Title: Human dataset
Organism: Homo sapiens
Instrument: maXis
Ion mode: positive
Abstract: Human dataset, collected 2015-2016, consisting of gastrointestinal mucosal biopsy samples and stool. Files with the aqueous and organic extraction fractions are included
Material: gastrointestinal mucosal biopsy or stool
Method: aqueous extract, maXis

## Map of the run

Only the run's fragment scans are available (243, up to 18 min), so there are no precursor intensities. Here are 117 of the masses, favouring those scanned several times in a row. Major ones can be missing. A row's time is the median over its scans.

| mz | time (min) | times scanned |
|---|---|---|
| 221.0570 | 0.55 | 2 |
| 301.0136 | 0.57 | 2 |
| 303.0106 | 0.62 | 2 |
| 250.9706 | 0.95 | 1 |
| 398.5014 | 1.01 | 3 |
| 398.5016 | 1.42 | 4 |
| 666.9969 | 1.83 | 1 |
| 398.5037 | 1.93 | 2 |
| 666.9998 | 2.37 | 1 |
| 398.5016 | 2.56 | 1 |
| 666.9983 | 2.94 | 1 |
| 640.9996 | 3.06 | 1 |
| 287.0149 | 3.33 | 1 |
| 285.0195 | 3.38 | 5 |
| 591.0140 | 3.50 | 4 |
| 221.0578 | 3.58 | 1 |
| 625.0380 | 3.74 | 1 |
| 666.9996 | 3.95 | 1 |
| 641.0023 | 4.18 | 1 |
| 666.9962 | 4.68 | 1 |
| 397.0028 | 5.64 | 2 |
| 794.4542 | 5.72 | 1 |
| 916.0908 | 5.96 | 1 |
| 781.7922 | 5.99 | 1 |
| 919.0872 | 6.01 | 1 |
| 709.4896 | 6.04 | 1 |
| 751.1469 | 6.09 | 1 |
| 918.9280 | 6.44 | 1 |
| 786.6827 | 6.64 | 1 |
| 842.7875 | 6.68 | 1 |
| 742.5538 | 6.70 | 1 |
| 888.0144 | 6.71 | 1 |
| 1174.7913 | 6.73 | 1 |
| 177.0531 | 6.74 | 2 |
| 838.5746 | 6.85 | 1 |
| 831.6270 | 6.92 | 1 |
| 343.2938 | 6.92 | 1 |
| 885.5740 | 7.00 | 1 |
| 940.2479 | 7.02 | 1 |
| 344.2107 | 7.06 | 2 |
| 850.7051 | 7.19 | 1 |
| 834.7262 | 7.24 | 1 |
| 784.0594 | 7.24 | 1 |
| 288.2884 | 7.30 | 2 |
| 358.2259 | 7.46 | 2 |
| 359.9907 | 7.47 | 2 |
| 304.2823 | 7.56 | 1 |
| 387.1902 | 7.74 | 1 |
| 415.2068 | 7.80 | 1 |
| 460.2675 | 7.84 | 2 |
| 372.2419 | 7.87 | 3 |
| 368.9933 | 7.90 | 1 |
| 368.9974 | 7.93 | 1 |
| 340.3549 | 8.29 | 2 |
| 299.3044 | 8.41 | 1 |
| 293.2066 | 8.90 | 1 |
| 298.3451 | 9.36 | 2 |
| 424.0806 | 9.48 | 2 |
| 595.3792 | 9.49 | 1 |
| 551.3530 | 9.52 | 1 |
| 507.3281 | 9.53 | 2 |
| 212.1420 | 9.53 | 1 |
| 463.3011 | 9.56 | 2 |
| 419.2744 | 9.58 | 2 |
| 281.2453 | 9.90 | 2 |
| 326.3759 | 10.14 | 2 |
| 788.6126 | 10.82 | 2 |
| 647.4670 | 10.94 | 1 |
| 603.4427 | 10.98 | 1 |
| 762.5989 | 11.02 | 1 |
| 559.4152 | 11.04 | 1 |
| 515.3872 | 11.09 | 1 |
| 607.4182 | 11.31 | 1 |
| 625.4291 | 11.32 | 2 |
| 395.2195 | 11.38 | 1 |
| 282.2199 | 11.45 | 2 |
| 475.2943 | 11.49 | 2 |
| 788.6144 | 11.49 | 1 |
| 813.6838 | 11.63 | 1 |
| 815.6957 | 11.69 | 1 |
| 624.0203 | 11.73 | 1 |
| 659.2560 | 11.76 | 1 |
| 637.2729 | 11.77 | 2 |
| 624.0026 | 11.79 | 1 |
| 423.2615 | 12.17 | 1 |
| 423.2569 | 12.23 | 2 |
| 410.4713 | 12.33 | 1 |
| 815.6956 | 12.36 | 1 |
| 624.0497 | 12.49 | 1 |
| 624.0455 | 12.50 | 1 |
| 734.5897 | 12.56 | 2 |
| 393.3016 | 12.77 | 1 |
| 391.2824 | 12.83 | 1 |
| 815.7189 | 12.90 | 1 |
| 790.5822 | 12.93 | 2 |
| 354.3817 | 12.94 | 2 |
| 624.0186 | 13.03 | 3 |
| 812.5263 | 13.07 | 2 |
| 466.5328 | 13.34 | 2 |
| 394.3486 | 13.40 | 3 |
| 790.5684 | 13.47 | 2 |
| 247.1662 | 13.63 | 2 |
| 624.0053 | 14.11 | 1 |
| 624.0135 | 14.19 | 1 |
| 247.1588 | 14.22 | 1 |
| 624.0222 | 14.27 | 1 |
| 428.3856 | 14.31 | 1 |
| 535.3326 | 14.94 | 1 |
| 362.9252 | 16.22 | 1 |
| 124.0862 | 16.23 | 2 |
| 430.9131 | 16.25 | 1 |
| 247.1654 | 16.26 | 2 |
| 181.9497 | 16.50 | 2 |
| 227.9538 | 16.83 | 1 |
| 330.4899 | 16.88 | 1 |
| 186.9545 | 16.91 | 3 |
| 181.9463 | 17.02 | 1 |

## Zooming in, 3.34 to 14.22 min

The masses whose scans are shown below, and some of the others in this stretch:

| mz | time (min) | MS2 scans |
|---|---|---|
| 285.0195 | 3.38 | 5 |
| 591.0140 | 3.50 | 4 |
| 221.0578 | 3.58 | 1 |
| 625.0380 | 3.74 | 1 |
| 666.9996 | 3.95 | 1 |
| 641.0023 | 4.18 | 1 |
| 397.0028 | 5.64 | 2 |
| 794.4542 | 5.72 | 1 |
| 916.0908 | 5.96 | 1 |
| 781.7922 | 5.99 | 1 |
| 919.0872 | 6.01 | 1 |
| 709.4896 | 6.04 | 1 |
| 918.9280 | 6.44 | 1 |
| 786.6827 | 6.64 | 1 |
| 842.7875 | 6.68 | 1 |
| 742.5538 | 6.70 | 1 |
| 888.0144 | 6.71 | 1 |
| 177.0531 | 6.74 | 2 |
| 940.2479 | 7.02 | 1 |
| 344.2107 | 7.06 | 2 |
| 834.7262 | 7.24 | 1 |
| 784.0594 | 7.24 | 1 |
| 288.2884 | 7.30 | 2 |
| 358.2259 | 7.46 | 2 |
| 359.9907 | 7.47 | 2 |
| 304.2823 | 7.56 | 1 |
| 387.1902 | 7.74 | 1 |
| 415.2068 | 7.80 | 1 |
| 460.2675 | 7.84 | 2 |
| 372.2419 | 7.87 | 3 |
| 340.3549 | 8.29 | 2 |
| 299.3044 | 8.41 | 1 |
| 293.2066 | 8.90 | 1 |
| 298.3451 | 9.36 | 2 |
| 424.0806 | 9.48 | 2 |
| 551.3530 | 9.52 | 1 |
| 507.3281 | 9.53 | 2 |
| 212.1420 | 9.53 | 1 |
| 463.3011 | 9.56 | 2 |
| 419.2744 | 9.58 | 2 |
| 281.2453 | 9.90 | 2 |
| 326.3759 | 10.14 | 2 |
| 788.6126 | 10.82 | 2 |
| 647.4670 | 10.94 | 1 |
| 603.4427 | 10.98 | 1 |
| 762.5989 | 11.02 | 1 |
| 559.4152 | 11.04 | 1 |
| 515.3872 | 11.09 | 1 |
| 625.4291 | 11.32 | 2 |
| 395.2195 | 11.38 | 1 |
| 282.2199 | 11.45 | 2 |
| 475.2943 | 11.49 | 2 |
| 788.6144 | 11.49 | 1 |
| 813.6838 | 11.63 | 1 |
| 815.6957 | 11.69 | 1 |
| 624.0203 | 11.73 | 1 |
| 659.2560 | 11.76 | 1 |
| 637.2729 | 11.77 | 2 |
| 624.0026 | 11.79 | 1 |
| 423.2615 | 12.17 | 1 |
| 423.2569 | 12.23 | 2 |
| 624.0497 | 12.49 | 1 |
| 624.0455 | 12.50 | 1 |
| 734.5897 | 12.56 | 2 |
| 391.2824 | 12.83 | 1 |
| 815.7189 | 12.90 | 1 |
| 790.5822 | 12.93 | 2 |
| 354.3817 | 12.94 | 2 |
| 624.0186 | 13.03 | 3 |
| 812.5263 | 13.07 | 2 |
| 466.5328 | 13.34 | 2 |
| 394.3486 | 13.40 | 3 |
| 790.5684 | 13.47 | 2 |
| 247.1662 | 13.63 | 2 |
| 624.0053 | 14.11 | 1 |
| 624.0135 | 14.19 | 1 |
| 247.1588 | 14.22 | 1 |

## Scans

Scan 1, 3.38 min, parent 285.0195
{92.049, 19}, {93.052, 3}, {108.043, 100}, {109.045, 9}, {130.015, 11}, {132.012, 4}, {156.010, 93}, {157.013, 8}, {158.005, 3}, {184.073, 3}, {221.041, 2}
Putatively Sulfachloropyridazine (C10H9ClN4O2S, [M+H]+): Nc1ccc(S(=O)(=O)Nc2ccc(Cl)nn2)cc1. Belongs to Benzenoids / Benzene and substituted derivatives.
Peak formulas, by exact mass: 92.049 C6H6N+ from *c1ccc(N)cc1 | 108.043 C6H6NO+ | 130.015 C4H5ClN3+ from *Nc1ccc(Cl)nn1

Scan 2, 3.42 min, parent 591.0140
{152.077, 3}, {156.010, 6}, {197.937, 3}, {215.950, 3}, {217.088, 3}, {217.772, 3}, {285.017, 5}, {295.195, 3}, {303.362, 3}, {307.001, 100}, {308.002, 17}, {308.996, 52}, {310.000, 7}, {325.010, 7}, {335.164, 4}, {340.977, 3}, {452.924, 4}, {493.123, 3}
Ion formula C20H18Cl2N8NaO4S2+; adduct and structure open. Estimated probability 0.97. Class: Benzene and substituted derivatives.

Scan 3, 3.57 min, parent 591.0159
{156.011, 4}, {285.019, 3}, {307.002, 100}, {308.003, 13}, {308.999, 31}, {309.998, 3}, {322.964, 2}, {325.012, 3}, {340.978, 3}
Ion formula C20H18Cl2N8NaO4S2+; adduct and structure open. Estimated probability 0.97. Class: Benzene and substituted derivatives.

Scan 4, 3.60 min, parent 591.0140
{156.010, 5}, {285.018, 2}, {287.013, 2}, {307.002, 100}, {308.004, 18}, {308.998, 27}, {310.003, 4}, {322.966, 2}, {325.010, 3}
Ion formula C20H18Cl2N8NaO4S2+; adduct and structure open. Estimated probability 0.97. Class: Benzene and substituted derivatives.

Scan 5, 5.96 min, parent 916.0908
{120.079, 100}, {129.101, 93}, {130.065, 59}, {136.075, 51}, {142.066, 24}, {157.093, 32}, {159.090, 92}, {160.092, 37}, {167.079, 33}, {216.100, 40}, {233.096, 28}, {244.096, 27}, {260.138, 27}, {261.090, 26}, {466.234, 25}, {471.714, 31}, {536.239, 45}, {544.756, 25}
Small ions: 130.065 C9H8N+.

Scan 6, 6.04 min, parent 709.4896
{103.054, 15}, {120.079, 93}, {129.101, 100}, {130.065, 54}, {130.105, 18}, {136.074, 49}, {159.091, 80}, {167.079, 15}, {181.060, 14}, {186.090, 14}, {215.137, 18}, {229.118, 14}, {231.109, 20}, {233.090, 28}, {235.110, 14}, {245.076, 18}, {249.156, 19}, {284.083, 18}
Small ions: 130.065 C9H8N+, 103.054 C8H7+.

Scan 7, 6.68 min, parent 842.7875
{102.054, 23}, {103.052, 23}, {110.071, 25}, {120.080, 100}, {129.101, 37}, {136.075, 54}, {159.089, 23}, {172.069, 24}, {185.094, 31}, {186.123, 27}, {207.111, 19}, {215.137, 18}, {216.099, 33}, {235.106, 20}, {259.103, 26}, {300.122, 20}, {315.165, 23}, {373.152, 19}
Small ions: 102.054 C4H8NO2+.

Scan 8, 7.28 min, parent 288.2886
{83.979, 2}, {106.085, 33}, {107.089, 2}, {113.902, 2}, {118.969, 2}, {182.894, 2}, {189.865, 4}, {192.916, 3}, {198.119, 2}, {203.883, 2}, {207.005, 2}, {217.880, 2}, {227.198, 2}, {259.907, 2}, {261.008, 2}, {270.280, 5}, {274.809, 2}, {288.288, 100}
Ion formula C17H38NO2+; adduct and structure open. Estimated probability 0.97.
Peak formulas, by exact mass: 106.085 C4H12NO2+ | 270.280 C17H36NO+ | 288.288 C17H38NO2+ precursor

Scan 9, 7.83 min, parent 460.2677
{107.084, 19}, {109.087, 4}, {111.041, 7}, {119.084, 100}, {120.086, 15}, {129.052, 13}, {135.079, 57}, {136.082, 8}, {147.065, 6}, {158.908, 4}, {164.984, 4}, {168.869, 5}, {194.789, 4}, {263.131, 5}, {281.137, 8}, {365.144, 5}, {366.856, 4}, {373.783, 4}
Ion formula C26H38NO6+; adduct and structure open. Estimated probability 0.97.
Peak formulas, by exact mass: 107.084 C8H11+ | 119.084 C9H11+ | 135.079 C9H11O+ | 147.065 C6H11O4+ | 281.137 C15H21O5+

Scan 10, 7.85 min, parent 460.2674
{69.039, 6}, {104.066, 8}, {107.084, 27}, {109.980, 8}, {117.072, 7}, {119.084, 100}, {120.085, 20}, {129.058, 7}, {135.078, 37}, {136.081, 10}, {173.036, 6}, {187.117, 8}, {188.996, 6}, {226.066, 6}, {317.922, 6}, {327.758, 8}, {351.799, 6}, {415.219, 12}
Ion formula probably C25H35N5NaO2+. Estimated probability 0.57.
Peak formulas, by exact mass: 135.078 C7H12NaO+

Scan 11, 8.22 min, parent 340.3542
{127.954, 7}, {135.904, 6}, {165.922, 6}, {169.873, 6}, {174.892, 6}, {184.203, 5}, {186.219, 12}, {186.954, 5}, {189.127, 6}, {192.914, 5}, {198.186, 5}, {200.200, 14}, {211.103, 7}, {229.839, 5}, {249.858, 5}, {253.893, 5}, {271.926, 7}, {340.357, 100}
Ion formula C22H46NO+; adduct and structure open. This scan alone may not settle the call.

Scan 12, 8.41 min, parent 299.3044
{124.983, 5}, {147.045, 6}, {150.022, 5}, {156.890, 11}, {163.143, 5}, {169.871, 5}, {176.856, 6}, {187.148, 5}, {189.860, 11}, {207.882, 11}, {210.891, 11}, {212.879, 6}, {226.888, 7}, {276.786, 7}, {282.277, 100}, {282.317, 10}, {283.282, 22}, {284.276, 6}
Likely formula C18H38N2O ([M+H]+, ion C18H39N2O+). Estimated probability 0.81.
Peak formulas, by exact mass: 282.277 C18H36NO+

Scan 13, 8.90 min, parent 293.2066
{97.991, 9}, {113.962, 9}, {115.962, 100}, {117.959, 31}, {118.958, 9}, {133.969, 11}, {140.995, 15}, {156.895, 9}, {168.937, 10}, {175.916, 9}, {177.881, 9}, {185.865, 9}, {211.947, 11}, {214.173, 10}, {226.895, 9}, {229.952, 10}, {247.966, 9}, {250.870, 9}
Ion formula probably C16H30NaO3+. This ion alone may not settle the call. Some main peaks are unassigned, so the spectrum may be mixed.

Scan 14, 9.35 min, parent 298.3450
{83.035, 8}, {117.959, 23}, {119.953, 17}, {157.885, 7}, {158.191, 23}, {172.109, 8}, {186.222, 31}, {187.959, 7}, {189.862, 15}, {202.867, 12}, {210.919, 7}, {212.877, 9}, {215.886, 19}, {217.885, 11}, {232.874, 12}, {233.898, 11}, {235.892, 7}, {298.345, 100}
Ion formula probably C20H44N+.

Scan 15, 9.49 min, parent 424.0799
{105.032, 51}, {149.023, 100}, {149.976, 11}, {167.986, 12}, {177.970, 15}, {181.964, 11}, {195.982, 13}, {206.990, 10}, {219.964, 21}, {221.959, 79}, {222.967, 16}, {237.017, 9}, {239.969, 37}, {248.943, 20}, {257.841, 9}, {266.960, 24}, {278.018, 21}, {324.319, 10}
Formula candidates: C17H18N3O8S+ 0.28.

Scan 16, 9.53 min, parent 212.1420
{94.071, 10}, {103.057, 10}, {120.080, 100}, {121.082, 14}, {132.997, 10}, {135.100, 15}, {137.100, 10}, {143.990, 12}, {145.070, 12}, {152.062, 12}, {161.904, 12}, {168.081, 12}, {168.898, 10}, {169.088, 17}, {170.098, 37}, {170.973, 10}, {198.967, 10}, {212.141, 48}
Likely formula C15H17N ([M+H]+, ion C15H18N+).

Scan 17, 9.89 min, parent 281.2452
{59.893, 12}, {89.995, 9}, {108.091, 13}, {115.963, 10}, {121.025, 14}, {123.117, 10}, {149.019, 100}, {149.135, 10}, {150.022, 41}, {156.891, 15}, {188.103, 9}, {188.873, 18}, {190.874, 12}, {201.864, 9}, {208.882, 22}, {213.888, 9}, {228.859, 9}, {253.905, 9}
Ion formula probably C18H33O2+. This scan alone may not settle the call. Some main peaks are unassigned, so the spectrum may be mixed.

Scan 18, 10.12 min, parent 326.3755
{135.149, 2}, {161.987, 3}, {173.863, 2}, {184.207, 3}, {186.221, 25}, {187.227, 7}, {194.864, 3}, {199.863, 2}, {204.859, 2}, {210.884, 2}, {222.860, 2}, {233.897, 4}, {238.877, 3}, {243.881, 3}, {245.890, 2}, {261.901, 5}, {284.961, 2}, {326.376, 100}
Ion formula C22H48N+; adduct and structure open. This scan alone may not settle the call.

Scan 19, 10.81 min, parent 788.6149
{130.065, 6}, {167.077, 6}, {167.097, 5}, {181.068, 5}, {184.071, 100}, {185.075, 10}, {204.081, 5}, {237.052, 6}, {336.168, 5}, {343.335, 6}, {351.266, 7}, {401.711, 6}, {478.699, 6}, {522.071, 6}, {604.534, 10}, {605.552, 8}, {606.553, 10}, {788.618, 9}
Fragments are those of a phosphatidylcholine. Mass fits PC 36:1, C44H86NO8P, as [M+H]+.
Peak formulas, by exact mass: 130.065 C9H8N+ | 184.071 C5H15NO4P+ | 204.081 C15H10N+ | 237.052 C8H14O6P+ | 343.335 C25H43+ | 606.553 C35H77NO4P+ | 788.618 C44H87NO8P+ precursor

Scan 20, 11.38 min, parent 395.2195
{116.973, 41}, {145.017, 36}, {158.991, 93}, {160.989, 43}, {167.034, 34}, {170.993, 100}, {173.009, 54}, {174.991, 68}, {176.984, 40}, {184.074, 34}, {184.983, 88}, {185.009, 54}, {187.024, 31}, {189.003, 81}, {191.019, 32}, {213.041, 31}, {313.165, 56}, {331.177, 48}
Likely metal adduct ion. This scan alone may not settle the call. Estimated probability 0.56.

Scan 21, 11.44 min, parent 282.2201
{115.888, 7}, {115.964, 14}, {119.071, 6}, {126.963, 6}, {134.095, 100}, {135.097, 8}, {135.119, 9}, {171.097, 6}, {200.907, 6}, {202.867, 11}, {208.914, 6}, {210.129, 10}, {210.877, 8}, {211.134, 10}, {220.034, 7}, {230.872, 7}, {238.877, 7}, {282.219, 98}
Likely formula C20H27N ([M+H]+, ion C20H28N+). Estimated probability 0.91.
Peak formulas, by exact mass: 134.095 C9H12N+ | 210.129 C15H16N+ | 282.219 C20H28N+ precursor
Structure candidates for C20H27N [M+H]+, most likely first: DBDPA, CC(C)(C)c1ccc(Nc2ccc(C(C)(C)C)cc2)cc1, p=31% | N-phenyl-4-(2,4,4-trimethylpentan-2-yl)aniline, CC(C)(C)CC(C)(C)c1ccc(Nc2ccccc2)cc1, p=20% | not listed, p=49%

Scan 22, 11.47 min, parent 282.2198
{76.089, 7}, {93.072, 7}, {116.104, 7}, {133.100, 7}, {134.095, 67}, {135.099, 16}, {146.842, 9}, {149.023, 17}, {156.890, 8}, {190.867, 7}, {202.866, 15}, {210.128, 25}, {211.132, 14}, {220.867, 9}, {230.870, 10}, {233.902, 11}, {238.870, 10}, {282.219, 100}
Ion formula C20H28N+; adduct and structure open. This scan alone may not settle the call.

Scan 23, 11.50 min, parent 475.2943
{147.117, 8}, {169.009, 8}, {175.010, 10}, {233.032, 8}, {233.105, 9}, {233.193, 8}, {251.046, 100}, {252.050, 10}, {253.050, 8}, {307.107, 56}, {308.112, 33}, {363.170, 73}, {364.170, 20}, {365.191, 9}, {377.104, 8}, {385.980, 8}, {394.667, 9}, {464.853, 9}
Ion formula probably C28H44O4P+. Estimated probability 0.60. Class: Organic phosphoric acids and derivatives.
Peak formulas, by exact mass: 147.117 C11H15+ | 251.046 C12H12O4P+ | 307.107 C16H20O4P+ | 363.170 C20H28O4P+
Structure candidates for C28H43O4P [M+H]+, most likely first: CC(C)(C)CC(C)(C)c1ccc(OP(=O)(O)Oc2ccc(C(C)(C)CC(C)(C)C)cc2)cc1, p=29% | bis(4-tert-butylphenyl) 2-ethylhexyl phosphate, CCCCC(CC)COP(=O)(Oc1ccc(C(C)(C)C)cc1)Oc1ccc(C(C)(C)C)cc1, p=12% | not listed, p=59%

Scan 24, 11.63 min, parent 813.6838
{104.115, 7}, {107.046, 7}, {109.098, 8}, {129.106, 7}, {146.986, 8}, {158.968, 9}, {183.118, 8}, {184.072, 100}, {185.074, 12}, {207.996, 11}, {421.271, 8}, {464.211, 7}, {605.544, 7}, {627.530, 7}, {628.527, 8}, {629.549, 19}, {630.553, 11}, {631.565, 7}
Likely formula C47H93N2O6P ([M+H]+, ion C47H94N2O6P+). Estimated probability 0.75. Class: Sphingolipids.
Peak formulas, by exact mass: 107.046 C2H7N2O3+ | 183.118 C14H15+ | 184.072 C5H15NO4P+ | 630.553 C37H77NO4P+

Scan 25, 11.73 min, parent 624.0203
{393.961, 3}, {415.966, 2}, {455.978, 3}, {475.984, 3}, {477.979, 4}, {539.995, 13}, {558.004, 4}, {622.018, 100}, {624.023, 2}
Likely inorganic or metal-containing ion. Estimated probability 0.80.

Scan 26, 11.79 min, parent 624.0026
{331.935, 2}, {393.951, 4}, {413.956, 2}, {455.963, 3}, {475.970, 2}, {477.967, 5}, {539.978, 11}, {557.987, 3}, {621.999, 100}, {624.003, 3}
Likely inorganic or metal-containing ion. Estimated probability 0.80.

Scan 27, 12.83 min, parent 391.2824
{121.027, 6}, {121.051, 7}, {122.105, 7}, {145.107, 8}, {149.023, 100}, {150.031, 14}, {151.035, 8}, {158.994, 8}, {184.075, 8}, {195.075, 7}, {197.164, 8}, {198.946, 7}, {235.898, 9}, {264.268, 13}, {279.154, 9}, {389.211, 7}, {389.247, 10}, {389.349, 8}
Likely formula C24H38O4 ([M+H]+, ion C24H39O4+). Estimated probability 0.72. Class: Benzene and substituted derivatives.
Peak formulas, by exact mass: 121.027 C7H5O2+ | 149.023 C8H5O3+

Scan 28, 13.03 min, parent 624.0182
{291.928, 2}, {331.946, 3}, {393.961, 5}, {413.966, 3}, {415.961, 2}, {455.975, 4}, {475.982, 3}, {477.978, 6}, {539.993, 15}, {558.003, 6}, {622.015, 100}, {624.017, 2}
Likely inorganic or metal-containing ion. Estimated probability 0.80.

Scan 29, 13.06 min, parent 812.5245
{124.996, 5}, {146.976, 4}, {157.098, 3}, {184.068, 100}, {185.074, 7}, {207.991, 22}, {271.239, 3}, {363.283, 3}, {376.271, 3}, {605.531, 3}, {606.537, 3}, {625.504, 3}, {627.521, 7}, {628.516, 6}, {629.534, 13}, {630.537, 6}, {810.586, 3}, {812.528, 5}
Ion formula probably C47H75NO8P+. Some main peaks are unassigned, so the spectrum may be mixed.

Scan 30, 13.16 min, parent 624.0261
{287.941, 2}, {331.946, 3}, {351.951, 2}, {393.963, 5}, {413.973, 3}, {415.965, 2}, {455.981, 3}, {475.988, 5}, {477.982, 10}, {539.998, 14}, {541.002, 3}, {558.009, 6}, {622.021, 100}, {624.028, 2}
Likely inorganic or metal-containing ion. This scan alone may not settle the call. Estimated probability 0.64.

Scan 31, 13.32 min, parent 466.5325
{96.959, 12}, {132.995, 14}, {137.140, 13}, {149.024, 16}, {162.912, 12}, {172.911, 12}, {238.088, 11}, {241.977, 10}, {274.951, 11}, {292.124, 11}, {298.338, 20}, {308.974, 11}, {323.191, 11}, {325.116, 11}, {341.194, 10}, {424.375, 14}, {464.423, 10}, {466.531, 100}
Ion formula probably C32H68N+. This scan alone may not settle the call. Some main peaks are unassigned, so the spectrum may be mixed.

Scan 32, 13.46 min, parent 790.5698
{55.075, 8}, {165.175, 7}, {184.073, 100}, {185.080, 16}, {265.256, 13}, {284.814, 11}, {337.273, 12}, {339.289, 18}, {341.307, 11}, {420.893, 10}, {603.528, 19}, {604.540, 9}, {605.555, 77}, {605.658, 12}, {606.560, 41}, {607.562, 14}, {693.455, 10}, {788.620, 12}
Level 3: PC O-38:7 | C46H80NO7P | [M+H]+.
Peak formulas, by exact mass: 184.073 C5H15NO4P+ | 185.080 C9H13O4+ | 337.273 C21H37O3+ | 339.289 C21H39O3+

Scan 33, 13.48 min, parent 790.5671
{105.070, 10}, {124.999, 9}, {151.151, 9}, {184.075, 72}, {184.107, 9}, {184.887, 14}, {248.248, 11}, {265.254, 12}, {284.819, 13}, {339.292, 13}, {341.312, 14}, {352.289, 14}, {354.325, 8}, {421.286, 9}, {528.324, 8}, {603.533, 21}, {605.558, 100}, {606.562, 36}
Small ions: 105.070 C8H9+.

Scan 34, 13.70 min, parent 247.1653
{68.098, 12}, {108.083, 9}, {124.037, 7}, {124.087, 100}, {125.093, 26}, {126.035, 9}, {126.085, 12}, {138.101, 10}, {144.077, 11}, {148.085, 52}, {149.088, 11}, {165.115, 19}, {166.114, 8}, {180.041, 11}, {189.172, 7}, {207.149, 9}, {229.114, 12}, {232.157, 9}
Ion formula probably C11H23N2O4+. Estimated probability 0.60.

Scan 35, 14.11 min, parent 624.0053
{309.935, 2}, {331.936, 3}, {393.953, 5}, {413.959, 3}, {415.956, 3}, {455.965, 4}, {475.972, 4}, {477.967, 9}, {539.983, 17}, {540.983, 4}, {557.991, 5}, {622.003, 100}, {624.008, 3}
Likely inorganic or metal-containing ion. Estimated probability 0.80.

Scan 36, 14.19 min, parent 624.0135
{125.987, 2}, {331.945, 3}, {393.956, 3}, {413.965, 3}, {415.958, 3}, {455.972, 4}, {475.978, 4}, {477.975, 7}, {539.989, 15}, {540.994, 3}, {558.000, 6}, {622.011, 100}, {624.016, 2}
Likely inorganic or metal-containing ion. Estimated probability 0.80.

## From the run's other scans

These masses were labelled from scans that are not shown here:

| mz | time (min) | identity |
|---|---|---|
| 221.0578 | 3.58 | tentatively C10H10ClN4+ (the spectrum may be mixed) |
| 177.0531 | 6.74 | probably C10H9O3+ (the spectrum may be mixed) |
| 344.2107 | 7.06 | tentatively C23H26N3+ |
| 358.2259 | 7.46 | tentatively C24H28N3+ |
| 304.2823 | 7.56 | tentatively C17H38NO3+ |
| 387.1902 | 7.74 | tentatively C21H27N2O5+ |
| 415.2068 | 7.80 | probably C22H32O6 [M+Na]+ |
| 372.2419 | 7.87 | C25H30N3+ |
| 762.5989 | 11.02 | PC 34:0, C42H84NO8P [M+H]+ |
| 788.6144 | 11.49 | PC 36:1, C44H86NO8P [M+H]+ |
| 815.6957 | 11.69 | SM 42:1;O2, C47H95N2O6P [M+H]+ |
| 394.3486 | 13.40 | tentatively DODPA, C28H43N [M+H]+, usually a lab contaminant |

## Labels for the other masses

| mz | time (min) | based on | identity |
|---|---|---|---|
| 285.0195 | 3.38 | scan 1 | putatively Sulfachloropyridazine, C10H9ClN4O2S [M+H]+, often an added standard |
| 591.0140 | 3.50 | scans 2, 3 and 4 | C20H18Cl2N8NaO4S2+ |
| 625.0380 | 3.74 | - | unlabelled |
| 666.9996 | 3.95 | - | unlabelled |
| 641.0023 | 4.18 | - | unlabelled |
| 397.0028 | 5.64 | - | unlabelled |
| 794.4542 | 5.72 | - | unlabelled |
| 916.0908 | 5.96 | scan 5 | unlabelled |
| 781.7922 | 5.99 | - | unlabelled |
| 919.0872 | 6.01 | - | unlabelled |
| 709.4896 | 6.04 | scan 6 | unlabelled |
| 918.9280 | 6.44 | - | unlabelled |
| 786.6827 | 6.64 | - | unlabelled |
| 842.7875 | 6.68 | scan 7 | unlabelled |
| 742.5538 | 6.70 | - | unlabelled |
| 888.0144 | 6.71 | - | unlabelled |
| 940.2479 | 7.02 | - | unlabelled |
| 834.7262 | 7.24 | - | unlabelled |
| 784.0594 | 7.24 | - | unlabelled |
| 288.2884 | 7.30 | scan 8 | C17H38NO2+ |
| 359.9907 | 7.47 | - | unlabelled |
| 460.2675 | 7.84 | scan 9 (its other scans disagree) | C26H38NO6+ |
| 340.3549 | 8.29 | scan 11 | probably C22H46NO+ |
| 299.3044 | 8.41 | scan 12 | probably C18H38N2O [M+H]+ |
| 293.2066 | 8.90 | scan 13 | tentatively C16H30NaO3+ (the spectrum may be mixed) |
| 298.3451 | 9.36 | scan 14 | tentatively C20H44N+ |
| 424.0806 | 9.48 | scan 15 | unlabelled |
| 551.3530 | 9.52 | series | probably a PEG-type polymer or detergent, in a series 44.026 Da apart in neutral mass |
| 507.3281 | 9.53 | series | probably a PEG-type polymer or detergent, in a series 44.026 Da apart in neutral mass |
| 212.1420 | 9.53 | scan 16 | probably C15H17N [M+H]+ |
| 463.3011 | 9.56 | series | probably a PEG-type polymer or detergent, in a series 44.026 Da apart in neutral mass |
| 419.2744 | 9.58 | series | probably a PEG-type polymer or detergent, in a series 44.026 Da apart in neutral mass |
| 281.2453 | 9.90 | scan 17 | tentatively C18H33O2+ (the spectrum may be mixed) |
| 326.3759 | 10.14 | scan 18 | probably C22H48N+ |
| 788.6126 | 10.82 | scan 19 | PC 36:1, C44H86NO8P [M+H]+ |
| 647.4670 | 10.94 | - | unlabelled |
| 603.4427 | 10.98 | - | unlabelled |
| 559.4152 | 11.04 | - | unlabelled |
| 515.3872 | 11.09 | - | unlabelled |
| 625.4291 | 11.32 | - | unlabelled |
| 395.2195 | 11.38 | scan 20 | probably a metal adduct ion |
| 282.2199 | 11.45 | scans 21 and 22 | probably C20H27N [M+H]+ |
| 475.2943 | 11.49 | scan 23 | tentatively C28H44O4P+ |
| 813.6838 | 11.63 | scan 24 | probably C47H93N2O6P [M+H]+ |
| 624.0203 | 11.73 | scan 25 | probably an inorganic or metal-containing ion |
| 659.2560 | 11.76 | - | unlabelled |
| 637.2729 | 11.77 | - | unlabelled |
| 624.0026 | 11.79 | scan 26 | probably an inorganic or metal-containing ion |
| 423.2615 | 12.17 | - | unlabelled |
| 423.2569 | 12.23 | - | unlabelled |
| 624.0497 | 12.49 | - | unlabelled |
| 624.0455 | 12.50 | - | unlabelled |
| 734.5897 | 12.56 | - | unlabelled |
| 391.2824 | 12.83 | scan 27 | probably C24H38O4 [M+H]+ |
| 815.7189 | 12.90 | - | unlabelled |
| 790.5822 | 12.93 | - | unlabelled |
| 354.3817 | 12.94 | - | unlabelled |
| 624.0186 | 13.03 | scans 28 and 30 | probably an inorganic or metal-containing ion |
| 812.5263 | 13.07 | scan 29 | tentatively C47H75NO8P+ (the spectrum may be mixed) |
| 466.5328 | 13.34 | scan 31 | tentatively C32H68N+ (the spectrum may be mixed) |
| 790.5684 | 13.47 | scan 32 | PC O-38:7, C46H80NO7P [M+H]+ |
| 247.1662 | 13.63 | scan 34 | tentatively C11H23N2O4+ |
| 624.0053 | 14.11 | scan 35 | probably an inorganic or metal-containing ion |
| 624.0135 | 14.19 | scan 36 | probably an inorganic or metal-containing ion |
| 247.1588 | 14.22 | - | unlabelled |